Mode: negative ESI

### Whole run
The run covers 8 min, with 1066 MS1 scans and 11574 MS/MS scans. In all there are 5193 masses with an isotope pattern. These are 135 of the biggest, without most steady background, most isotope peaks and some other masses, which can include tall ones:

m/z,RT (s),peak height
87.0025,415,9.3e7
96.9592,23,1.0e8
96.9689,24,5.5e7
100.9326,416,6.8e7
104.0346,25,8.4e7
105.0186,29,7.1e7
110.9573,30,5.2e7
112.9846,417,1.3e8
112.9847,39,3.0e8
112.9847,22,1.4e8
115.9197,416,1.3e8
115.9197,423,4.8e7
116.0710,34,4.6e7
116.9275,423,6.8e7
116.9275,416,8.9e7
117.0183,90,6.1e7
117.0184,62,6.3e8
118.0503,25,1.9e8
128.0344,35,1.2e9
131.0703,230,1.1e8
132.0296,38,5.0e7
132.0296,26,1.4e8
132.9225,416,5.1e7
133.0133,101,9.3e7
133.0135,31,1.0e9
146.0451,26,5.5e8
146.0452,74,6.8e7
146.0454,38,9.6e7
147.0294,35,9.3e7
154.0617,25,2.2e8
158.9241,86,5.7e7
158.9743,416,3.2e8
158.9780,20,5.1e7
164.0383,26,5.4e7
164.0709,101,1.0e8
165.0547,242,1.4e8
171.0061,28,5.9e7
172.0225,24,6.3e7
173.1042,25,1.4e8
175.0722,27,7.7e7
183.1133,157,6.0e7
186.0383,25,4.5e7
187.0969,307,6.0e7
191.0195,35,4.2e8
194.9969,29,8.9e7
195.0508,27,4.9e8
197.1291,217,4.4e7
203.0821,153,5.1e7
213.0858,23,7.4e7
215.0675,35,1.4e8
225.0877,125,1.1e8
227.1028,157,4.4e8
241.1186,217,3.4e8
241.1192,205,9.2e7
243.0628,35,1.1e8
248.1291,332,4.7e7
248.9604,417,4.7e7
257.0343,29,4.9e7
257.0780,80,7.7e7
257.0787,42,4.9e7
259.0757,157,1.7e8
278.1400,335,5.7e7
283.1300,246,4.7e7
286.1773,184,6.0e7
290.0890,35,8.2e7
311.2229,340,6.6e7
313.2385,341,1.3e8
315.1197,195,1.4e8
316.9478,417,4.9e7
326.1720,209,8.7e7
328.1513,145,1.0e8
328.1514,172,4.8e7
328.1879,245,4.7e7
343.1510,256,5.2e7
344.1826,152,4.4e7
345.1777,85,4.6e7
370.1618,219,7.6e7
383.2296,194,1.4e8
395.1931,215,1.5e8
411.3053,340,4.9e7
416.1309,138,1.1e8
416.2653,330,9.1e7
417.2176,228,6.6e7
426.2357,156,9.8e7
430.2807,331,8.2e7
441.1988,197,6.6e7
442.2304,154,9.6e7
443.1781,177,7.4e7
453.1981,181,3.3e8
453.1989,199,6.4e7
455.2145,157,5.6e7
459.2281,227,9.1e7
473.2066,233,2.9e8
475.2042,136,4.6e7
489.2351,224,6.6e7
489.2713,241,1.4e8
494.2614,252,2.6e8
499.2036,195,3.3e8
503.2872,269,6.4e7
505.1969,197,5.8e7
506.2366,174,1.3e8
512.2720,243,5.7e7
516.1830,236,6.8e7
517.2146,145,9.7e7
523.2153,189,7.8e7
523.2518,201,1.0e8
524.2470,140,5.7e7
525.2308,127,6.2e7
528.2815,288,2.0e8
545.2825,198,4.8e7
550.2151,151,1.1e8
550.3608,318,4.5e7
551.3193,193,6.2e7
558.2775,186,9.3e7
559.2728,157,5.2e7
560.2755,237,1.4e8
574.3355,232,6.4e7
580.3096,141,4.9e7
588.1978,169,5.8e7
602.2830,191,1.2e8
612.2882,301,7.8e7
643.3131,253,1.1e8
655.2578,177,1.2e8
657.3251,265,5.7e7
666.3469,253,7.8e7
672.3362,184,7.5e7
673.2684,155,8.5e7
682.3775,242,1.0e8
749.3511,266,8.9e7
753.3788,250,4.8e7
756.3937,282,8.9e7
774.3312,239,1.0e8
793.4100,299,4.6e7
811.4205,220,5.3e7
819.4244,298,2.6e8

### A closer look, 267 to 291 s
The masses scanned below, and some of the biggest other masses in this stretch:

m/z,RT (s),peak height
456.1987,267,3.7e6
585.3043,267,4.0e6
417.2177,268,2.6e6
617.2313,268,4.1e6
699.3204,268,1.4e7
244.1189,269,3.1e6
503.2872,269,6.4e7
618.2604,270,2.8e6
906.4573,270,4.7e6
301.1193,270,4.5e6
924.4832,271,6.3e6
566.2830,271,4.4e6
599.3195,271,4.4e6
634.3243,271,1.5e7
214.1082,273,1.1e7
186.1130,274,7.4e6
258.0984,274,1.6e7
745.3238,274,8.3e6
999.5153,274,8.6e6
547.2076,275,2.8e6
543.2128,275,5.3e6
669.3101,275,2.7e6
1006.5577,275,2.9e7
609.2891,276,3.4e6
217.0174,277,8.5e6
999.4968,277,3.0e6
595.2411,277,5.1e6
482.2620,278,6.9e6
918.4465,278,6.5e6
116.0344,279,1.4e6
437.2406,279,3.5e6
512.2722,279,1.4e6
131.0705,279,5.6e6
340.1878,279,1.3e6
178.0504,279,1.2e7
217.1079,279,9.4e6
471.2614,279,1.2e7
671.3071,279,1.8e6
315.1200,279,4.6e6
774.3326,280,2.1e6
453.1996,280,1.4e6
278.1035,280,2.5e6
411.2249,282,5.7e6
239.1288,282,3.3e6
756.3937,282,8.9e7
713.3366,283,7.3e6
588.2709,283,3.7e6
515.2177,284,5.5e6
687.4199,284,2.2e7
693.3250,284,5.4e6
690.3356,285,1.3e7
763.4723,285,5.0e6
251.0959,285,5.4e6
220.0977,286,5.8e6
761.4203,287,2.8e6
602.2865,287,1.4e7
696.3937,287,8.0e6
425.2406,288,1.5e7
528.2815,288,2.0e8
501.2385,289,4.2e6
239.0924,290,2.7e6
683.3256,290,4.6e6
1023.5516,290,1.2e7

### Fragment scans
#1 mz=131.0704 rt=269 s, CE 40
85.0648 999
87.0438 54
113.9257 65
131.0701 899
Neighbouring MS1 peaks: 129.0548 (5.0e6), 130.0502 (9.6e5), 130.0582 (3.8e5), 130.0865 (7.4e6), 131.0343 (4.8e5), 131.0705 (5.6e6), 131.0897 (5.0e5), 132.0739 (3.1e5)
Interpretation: Ion formula C6H11O3-; adduct and structure open. Estimated probability 1.00. Likely class: Fatty Acyls.
Assigned peaks: m/z 131.0701 C6H11O3- precursor; m/z 87.0438 C4H7O2- loss of C2H4O; m/z 85.0648 C5H9O- loss of CH2O2

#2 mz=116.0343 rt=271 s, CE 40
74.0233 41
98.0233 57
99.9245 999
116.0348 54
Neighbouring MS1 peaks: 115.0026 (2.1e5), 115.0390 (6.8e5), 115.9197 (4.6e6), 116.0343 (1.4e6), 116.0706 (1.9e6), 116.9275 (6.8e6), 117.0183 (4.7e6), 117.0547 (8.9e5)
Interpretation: Ion C4H6NO3-, likely [M-H]- of C4H7NO3; structure open. The spectrum may be mixed.

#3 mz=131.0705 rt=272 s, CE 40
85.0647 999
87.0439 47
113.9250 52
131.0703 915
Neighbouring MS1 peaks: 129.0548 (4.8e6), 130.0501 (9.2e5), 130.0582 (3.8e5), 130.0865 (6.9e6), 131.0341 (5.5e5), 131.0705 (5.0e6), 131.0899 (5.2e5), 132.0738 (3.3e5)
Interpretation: Ion formula C6H11O3-; adduct and structure open. Estimated probability 1.00. Likely class: Fatty Acyls.
Assigned peaks: m/z 131.0703 C6H11O3- precursor; m/z 87.0439 C4H7O2- loss of C2H4O; m/z 85.0647 C5H9O- loss of CH2O2

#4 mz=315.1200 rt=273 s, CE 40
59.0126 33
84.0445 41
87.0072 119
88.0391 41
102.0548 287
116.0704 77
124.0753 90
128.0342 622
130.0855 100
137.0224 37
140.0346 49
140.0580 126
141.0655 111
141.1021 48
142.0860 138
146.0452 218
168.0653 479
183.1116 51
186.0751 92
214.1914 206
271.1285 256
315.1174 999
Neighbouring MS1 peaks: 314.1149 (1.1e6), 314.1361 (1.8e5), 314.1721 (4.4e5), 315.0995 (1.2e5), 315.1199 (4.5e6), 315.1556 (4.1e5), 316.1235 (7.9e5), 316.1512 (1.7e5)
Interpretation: Ion formula C13H19N2O7-; adduct and structure open. Estimated probability 1.00. Likely class: Carboxylic acids and derivatives.
Assigned peaks: m/z 315.1174 C13H19N2O7- precursor; m/z 271.1285 C12H19N2O5- loss of CO2; m/z 186.0751 C8H12NO4- loss of C5H7NO3; m/z 183.1116 C9H15N2O2- loss of C4H4O5; m/z 168.0653 C8H10NO3- loss of C5H9NO4; m/z 146.0452 C5H8NO4- loss of C8H11NO3; m/z 142.0860 C7H12NO2- loss of C6H7NO5; m/z 141.1021 C7H13N2O- loss of C6H6O6; m/z 141.0655 C6H9N2O2- loss of C7H10O5; m/z 140.0346 C6H6NO3- loss of C7H13NO4; m/z 137.0224 C7H5O3- loss of C6H14N2O4; m/z 130.0855 C6H12NO2- loss of C7H7NO5; m/z 128.0342 C5H6NO3- loss of C8H13NO4; m/z 124.0753 C7H10NO- loss of C6H9NO6; m/z 116.0704 C5H10NO2- loss of C8H9NO5; m/z 102.0548 C4H8NO2-; m/z 88.0391 C3H6NO2-; m/z 87.0072 C3H3O3-; m/z 84.0445 C4H6NO-; m/z 59.0126 C2H3O2-

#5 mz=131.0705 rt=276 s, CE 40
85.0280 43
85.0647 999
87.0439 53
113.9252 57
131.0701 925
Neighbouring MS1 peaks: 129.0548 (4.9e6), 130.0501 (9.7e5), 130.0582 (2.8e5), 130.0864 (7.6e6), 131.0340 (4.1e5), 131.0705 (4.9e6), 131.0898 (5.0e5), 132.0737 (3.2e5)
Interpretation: Ion formula C6H11O3-; adduct and structure open. Estimated probability 1.00. Likely class: Fatty Acyls.
Assigned peaks: m/z 131.0701 C6H11O3- precursor; m/z 87.0439 C4H7O2- loss of C2H4O; m/z 85.0647 C5H9O- loss of CH2O2; m/z 85.0280 C4H5O2- loss of C2H6O

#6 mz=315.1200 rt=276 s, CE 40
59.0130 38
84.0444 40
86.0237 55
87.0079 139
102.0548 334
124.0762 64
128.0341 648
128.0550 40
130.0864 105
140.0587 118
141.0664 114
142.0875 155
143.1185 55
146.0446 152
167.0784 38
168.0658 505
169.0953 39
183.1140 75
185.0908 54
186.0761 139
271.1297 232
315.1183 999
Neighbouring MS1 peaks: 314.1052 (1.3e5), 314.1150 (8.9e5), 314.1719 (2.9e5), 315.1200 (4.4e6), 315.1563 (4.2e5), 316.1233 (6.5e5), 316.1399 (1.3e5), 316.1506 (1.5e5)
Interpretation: Ion formula C13H19N2O7-; adduct and structure open. Estimated probability 1.00. Likely class: Carboxylic acids and derivatives.
Assigned peaks: m/z 315.1183 C13H19N2O7- precursor; m/z 271.1297 C12H19N2O5- loss of CO2; m/z 186.0761 C8H12NO4- loss of C5H7NO3; m/z 185.0908 C8H13N2O3- loss of C5H6O4; m/z 169.0953 C8H13N2O2- loss of C5H6O5; m/z 168.0658 C8H10NO3- loss of C5H9NO4; m/z 146.0446 C5H8NO4- loss of C8H11NO3; m/z 143.1185 C7H15N2O- loss of C6H4O6; m/z 141.0664 C6H9N2O2- loss of C7H10O5; m/z 130.0864 C6H12NO2- loss of C7H7NO5; m/z 128.0341 C5H6NO3- loss of C8H13NO4; m/z 124.0762 C7H10NO- loss of C6H9NO6; m/z 102.0548 C4H8NO2-; m/z 87.0079 C3H3O3-; m/z 86.0237 C3H4NO2-; m/z 84.0444 C4H6NO-; m/z 59.0130 C2H3O2-

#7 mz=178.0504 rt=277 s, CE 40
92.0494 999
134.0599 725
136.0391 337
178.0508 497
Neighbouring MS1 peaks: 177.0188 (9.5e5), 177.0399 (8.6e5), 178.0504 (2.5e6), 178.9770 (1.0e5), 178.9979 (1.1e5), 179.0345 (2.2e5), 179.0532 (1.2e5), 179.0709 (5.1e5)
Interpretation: Ion C9H8NO3-, likely [M-H]- of C9H9NO3; structure open. Estimated probability 1.00.
Possible structures for C9H9NO3 [M-H]- (probability): N-Acetylanthranilic acid, CC(=O)Nc1ccccc1C(=O)O: 0.28; 4-Acetamidobenzoic acid, CC(=O)Nc1ccc(C(=O)O)cc1: 0.19; something else: 0.53
Assigned peaks: m/z 178.0508 C9H8NO3- precursor; m/z 136.0391 C7H6NO2- loss of C2H2O; m/z 134.0599 C8H8NO- loss of CO2; m/z 92.0494 C6H6N- loss of C3H2O3

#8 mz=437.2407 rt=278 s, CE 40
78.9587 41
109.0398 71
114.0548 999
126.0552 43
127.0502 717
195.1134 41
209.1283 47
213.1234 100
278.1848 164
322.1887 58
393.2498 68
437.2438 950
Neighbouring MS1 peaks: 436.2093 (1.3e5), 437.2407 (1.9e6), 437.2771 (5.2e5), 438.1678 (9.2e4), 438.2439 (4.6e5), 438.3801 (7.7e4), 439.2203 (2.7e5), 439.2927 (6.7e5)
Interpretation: By mass alone: 114.0548 C5H8NO2-. Ranked ion formulas (unconfirmed): C21H33N4O6- 0.29; C19H38N2O7P- 0.13.

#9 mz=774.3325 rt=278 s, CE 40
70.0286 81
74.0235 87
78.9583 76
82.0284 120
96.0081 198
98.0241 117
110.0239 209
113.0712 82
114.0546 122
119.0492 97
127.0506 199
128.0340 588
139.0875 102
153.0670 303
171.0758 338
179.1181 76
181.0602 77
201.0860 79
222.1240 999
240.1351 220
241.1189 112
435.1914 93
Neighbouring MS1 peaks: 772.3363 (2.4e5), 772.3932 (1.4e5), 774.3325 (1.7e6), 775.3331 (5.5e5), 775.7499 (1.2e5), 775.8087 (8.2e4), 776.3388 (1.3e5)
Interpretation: Ion formula probably C35H48N7O13-. A better scan would help confirm this. Estimated probability 0.76.
Assigned peaks: m/z 222.1240 C11H16N3O2-; m/z 181.0602 C8H9N2O3-; m/z 179.1181 C10H15N2O-; m/z 171.0758 C7H11N2O3-; m/z 153.0670 C7H9N2O2-; m/z 139.0875 C7H11N2O-; m/z 128.0340 C5H6NO3-; m/z 127.0506 C5H7N2O2-; m/z 119.0492 C8H7O-; m/z 114.0546 C5H8NO2-; m/z 113.0712 C5H9N2O-; m/z 110.0239 C5H4NO2-; m/z 98.0241 C4H4NO2-; m/z 96.0081 C4H2NO2-; m/z 82.0284 C4H4NO-; m/z 74.0235 C2H4NO2-; m/z 70.0286 C3H4NO-

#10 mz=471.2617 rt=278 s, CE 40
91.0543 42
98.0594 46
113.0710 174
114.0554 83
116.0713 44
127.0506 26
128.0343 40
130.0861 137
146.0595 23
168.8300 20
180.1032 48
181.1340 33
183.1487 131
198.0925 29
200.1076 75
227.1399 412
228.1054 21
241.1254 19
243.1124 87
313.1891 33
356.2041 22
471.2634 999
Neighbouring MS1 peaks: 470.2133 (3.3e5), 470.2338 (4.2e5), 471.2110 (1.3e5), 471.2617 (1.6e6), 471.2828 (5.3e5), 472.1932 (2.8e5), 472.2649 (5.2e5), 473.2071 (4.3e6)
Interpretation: By mass alone: 128.0343 C5H6NO3-, 116.0713 C5H10NO2-, 114.0554 C5H8NO2-, 113.0710 C5H9N2O-, 91.0543 C7H7-.

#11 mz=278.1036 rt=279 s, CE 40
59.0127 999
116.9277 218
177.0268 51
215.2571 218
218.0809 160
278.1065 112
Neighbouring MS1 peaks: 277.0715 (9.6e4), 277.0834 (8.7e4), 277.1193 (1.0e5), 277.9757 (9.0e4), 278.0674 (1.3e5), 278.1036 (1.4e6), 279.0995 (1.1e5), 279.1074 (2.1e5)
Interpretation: Ion formula probably C14H16NO5-. Estimated probability 0.89.
Assigned peaks: m/z 218.0809 C12H12NO3- loss of C2H4O2; m/z 59.0127 C2H3O2-

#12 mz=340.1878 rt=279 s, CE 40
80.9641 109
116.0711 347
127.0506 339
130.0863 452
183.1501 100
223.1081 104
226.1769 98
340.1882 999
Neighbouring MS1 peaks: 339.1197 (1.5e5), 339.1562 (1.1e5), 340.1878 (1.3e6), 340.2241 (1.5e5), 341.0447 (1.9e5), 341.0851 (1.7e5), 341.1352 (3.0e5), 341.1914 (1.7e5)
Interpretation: By mass alone: 116.0711 C5H10NO2-. Ranked ion formulas (unconfirmed): C16H26N3O5- 0.46.

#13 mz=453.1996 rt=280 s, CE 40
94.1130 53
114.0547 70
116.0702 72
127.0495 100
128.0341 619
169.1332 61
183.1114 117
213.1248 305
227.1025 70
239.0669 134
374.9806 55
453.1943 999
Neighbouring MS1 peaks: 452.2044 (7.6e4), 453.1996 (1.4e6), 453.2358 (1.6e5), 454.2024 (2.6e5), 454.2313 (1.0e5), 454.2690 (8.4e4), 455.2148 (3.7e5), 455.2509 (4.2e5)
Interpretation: Probably not a sample metabolite as such: magnesium adduct ion, MgC18H36NO8Cl-. Estimated probability 0.52.

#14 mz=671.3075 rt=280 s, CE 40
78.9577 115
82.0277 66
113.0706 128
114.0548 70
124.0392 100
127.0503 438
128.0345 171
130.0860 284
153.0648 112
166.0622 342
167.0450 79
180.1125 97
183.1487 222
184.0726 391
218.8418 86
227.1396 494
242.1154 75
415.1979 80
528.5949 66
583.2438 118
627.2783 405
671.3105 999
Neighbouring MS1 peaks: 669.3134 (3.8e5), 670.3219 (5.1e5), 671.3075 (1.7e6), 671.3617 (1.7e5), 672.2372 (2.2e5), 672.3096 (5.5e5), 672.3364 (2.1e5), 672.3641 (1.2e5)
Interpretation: By mass alone: 128.0345 C5H6NO3-, 114.0548 C5H8NO2-.

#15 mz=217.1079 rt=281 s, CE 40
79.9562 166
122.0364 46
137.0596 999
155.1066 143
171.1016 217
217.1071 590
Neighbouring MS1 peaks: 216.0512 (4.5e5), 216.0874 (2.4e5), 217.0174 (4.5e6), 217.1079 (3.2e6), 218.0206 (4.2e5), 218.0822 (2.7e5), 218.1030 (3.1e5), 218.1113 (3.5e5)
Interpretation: Ion formula C10H17O5-; adduct and structure open. A better scan would help confirm this. Estimated probability 0.90. The spectrum may be mixed.
Assigned peaks: m/z 217.1071 C10H17O5- precursor; m/z 171.1016 C9H15O3- loss of CH2O2; m/z 155.1066 C9H15O2- loss of CH2O3; m/z 137.0596 C8H9O2-

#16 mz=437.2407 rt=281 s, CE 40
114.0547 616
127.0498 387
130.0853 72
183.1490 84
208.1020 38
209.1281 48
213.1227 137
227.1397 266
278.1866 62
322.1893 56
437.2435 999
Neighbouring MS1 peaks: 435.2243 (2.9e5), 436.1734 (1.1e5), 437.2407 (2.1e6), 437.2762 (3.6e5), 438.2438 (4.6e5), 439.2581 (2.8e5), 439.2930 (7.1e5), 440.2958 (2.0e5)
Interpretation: Ranked ion formulas (unconfirmed): C21H33N4O6- 0.21; C19H38N2O7P- 0.12.

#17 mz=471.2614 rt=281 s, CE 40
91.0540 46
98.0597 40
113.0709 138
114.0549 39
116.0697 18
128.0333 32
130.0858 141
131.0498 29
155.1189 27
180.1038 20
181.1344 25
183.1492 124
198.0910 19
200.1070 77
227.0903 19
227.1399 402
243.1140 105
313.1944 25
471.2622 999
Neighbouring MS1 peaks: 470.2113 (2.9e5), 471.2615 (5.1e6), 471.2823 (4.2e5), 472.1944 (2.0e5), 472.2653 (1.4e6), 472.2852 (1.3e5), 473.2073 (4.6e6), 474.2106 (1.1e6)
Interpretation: By mass alone: 155.1189 C8H15N2O-, 114.0549 C5H8NO2-, 113.0709 C5H9N2O-. Ranked ion formulas (unconfirmed): C25H35N4O5- 0.13.

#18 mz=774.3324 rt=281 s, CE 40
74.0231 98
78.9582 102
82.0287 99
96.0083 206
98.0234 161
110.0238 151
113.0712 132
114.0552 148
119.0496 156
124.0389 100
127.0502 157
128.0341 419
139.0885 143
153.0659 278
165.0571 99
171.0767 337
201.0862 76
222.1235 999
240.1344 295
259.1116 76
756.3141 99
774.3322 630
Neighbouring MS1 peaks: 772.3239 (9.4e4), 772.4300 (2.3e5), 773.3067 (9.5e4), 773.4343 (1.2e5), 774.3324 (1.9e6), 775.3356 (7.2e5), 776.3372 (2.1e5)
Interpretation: By mass alone: 128.0341 C5H6NO3-, 114.0552 C5H8NO2-, 113.0712 C5H9N2O-, 110.0238 C5H4NO2-, 96.0083 C4H2NO2-, 74.0231 C2H4NO2-.

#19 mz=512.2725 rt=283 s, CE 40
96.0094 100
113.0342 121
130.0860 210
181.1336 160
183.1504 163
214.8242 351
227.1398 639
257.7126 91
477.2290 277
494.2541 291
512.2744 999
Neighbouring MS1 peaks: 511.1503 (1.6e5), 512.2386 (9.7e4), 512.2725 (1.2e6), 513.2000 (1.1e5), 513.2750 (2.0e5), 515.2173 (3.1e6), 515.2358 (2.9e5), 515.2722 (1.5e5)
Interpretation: Precursor loses H2O + NH3 to 477.2290. By mass alone: 96.0094 C4H2NO2-.

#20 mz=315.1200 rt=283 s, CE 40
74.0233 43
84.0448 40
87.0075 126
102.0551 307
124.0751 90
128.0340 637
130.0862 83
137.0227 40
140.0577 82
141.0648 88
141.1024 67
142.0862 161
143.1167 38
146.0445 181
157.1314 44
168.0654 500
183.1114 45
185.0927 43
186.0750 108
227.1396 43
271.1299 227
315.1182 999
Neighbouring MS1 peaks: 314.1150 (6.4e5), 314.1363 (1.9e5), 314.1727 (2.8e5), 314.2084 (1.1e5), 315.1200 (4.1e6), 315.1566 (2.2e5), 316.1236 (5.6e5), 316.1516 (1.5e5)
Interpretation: Ion formula C13H19N2O7-; adduct and structure open. Estimated probability 1.00. Likely class: Carboxylic acids and derivatives.
Assigned peaks: m/z 315.1182 C13H19N2O7- precursor; m/z 271.1299 C12H19N2O5- loss of CO2; m/z 227.1396 C11H19N2O3- loss of C2O4; m/z 186.0750 C8H12NO4- loss of C5H7NO3; m/z 185.0927 C8H13N2O3- loss of C5H6O4; m/z 183.1114 C9H15N2O2- loss of C4H4O5; m/z 168.0654 C8H10NO3- loss of C5H9NO4; m/z 146.0445 C5H8NO4- loss of C8H11NO3; m/z 143.1167 C7H15N2O- loss of C6H4O6; m/z 142.0862 C7H12NO2- loss of C6H7NO5; m/z 141.1024 C7H13N2O- loss of C6H6O6; m/z 141.0648 C6H9N2O2- loss of C7H10O5; m/z 137.0227 C7H5O3- loss of C6H14N2O4; m/z 130.0862 C6H12NO2- loss of C7H7NO5; m/z 128.0340 C5H6NO3- loss of C8H13NO4; m/z 124.0751 C7H10NO- loss of C6H9NO6; m/z 102.0551 C4H8NO2-; m/z 87.0075 C3H3O3-; m/z 84.0448 C4H6NO-; m/z 74.0233 C2H4NO2-

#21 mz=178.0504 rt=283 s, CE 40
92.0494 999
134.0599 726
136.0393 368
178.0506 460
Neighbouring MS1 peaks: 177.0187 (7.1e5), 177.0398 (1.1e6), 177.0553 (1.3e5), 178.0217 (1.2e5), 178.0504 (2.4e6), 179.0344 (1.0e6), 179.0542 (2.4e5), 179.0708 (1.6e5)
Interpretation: Ion C9H8NO3-, likely [M-H]- of C9H9NO3; structure open. Estimated probability 1.00.
Possible structures for C9H9NO3 [M-H]- (probability): N-Acetylanthranilic acid, CC(=O)Nc1ccccc1C(=O)O: 0.28; 4-Acetamidobenzoic acid, CC(=O)Nc1ccc(C(=O)O)cc1: 0.19; something else: 0.53
Assigned peaks: m/z 178.0506 C9H8NO3- precursor; m/z 136.0393 C7H6NO2- loss of C2H2O; m/z 134.0599 C8H8NO- loss of CO2; m/z 92.0494 C6H6N- loss of C3H2O3

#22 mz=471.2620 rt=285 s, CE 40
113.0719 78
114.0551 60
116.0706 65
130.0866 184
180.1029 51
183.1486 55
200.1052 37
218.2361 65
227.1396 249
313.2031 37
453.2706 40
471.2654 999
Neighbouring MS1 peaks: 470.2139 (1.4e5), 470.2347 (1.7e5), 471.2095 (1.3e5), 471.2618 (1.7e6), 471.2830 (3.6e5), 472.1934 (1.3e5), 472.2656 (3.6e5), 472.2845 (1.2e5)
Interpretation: By mass alone: 116.0706 C5H10NO2-, 114.0551 C5H8NO2-, 113.0719 C5H9N2O-. Ranked ion formulas (unconfirmed): C23H40N2O6P- 0.11.

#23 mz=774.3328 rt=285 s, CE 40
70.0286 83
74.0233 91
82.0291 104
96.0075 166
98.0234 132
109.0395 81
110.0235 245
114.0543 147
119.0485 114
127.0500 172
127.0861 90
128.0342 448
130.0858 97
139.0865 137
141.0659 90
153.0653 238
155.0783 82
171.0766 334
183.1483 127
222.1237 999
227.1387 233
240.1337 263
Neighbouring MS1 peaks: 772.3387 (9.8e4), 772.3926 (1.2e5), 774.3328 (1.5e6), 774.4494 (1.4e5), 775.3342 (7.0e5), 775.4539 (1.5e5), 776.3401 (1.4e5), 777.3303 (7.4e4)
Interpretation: Ion formula probably C35H48N7O13-. Estimated probability 0.77.
Assigned peaks: m/z 240.1337 C11H18N3O3-; m/z 227.1387 C11H19N2O3-; m/z 222.1237 C11H16N3O2-; m/z 183.1483 C10H19N2O-; m/z 171.0766 C7H11N2O3-; m/z 153.0653 C7H9N2O2-; m/z 141.0659 C6H9N2O2-; m/z 139.0865 C7H11N2O-; m/z 130.0858 C6H12NO2-; m/z 128.0342 C5H6NO3-; m/z 127.0861 C6H11N2O-; m/z 127.0500 C5H7N2O2-; m/z 119.0485 C8H7O-; m/z 114.0543 C5H8NO2-; m/z 110.0235 C5H4NO2-; m/z 109.0395 C5H5N2O-; m/z 98.0234 C4H4NO2-; m/z 96.0075 C4H2NO2-; m/z 82.0291 C4H4NO-; m/z 74.0233 C2H4NO2-; m/z 70.0286 C3H4NO-

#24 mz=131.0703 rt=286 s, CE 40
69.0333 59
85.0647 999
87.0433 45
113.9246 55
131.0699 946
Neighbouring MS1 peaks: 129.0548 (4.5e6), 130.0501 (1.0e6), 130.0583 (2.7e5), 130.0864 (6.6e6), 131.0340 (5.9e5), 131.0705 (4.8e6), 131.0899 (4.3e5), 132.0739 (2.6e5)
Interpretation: Ion formula C6H11O3-; adduct and structure open. Estimated probability 1.00. Likely class: Fatty Acyls.
Assigned peaks: m/z 131.0699 C6H11O3- precursor; m/z 87.0433 C4H7O2- loss of C2H4O; m/z 85.0647 C5H9O- loss of CH2O2; m/z 69.0333 C4H5O- loss of C2H6O2

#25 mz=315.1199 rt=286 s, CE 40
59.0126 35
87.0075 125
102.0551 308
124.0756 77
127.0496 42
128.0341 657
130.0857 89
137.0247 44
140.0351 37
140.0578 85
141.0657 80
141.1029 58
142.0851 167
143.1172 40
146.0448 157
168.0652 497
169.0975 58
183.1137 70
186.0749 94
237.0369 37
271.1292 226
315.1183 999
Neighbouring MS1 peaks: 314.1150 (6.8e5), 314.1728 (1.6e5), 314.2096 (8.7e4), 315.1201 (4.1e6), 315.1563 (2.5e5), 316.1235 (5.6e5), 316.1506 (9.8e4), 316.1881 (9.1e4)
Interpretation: Ion formula C13H19N2O7-; adduct and structure open. Estimated probability 1.00. Likely class: Carboxylic acids and derivatives.
Assigned peaks: m/z 315.1183 C13H19N2O7- precursor; m/z 271.1292 C12H19N2O5- loss of CO2; m/z 237.0369 C11H9O6-; m/z 186.0749 C8H12NO4- loss of C5H7NO3; m/z 183.1137 C9H15N2O2- loss of C4H4O5; m/z 169.0975 C8H13N2O2- loss of C5H6O5; m/z 168.0652 C8H10NO3- loss of C5H9NO4; m/z 146.0448 C5H8NO4- loss of C8H11NO3; m/z 143.1172 C7H15N2O- loss of C6H4O6; m/z 142.0851 C7H12NO2- loss of C6H7NO5; m/z 141.1029 C7H13N2O- loss of C6H6O6; m/z 141.0657 C6H9N2O2- loss of C7H10O5; m/z 140.0351 C6H6NO3- loss of C7H13NO4; m/z 130.0857 C6H12NO2- loss of C7H7NO5; m/z 128.0341 C5H6NO3- loss of C8H13NO4; m/z 127.0496 C5H7N2O2- loss of C8H12O5; m/z 124.0756 C7H10NO- loss of C6H9NO6; m/z 102.0551 C4H8NO2-; m/z 87.0075 C3H3O3-; m/z 59.0126 C2H3O2-

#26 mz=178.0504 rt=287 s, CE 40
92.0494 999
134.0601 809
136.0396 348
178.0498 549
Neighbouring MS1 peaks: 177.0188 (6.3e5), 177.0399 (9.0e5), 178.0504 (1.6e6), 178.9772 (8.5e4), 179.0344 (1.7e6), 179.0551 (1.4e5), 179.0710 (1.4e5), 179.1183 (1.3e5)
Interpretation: Ion C9H8NO3-, likely [M-H]- of C9H9NO3; structure open. Estimated probability 1.00.
Possible structures for C9H9NO3 [M-H]- (probability): N-Acetylanthranilic acid, CC(=O)Nc1ccccc1C(=O)O: 0.28; 4-Acetamidobenzoic acid, CC(=O)Nc1ccc(C(=O)O)cc1: 0.19; something else: 0.53
Assigned peaks: m/z 178.0498 C9H8NO3- precursor; m/z 136.0396 C7H6NO2- loss of C2H2O; m/z 134.0601 C8H8NO- loss of CO2; m/z 92.0494 C6H6N- loss of C3H2O3

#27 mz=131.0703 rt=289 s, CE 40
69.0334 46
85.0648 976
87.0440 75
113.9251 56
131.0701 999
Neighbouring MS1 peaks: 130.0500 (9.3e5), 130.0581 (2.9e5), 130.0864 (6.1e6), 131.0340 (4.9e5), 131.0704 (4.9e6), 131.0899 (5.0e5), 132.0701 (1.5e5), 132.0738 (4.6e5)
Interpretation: Ion formula C6H11O3-; adduct and structure open. Estimated probability 1.00. Likely class: Fatty Acyls.
Assigned peaks: m/z 131.0701 C6H11O3- precursor; m/z 87.0440 C4H7O2- loss of C2H4O; m/z 85.0648 C5H9O- loss of CH2O2; m/z 69.0334 C4H5O- loss of C2H6O2

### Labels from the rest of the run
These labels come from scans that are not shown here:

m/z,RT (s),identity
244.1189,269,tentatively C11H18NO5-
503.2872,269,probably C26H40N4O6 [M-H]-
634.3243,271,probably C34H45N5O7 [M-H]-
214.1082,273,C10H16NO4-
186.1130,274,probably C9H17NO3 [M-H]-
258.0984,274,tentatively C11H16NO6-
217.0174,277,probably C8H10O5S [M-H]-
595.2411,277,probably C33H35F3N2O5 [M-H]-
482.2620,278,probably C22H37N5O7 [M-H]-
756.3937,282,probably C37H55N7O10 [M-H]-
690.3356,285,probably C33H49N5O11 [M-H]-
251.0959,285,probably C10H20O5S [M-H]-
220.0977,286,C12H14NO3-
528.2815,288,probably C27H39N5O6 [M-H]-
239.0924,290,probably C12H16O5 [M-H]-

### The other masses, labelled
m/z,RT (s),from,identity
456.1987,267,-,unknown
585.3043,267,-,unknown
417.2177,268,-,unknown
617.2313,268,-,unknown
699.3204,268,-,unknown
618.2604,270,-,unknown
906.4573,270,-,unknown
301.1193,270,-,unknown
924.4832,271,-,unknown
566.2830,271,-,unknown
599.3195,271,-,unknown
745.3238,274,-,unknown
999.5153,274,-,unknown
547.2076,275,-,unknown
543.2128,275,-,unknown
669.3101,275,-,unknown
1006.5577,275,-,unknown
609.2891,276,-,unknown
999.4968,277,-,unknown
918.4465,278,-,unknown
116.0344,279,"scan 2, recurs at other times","probably C4H7NO3 [M-H]- (the spectrum may be mixed) (perhaps background, or a peak's tail)"
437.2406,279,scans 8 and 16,unknown
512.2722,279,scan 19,unknown
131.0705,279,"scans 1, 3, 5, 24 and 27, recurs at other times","C6H11O3- (perhaps background, or a peak's tail)"
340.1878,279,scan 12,unknown
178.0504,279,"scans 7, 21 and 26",probably C9H9NO3 [M-H]-
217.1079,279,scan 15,probably C10H17O5- (the spectrum may be mixed)
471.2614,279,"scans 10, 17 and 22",unknown
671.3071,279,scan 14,unknown
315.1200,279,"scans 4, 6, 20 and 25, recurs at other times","C13H19N2O7- (perhaps background, or a peak's tail)"
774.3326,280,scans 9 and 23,tentatively C35H48N7O13-
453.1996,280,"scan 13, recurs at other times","probably a magnesium adduct ion (perhaps background, or a peak's tail)"
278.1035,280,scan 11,tentatively C14H16NO5-
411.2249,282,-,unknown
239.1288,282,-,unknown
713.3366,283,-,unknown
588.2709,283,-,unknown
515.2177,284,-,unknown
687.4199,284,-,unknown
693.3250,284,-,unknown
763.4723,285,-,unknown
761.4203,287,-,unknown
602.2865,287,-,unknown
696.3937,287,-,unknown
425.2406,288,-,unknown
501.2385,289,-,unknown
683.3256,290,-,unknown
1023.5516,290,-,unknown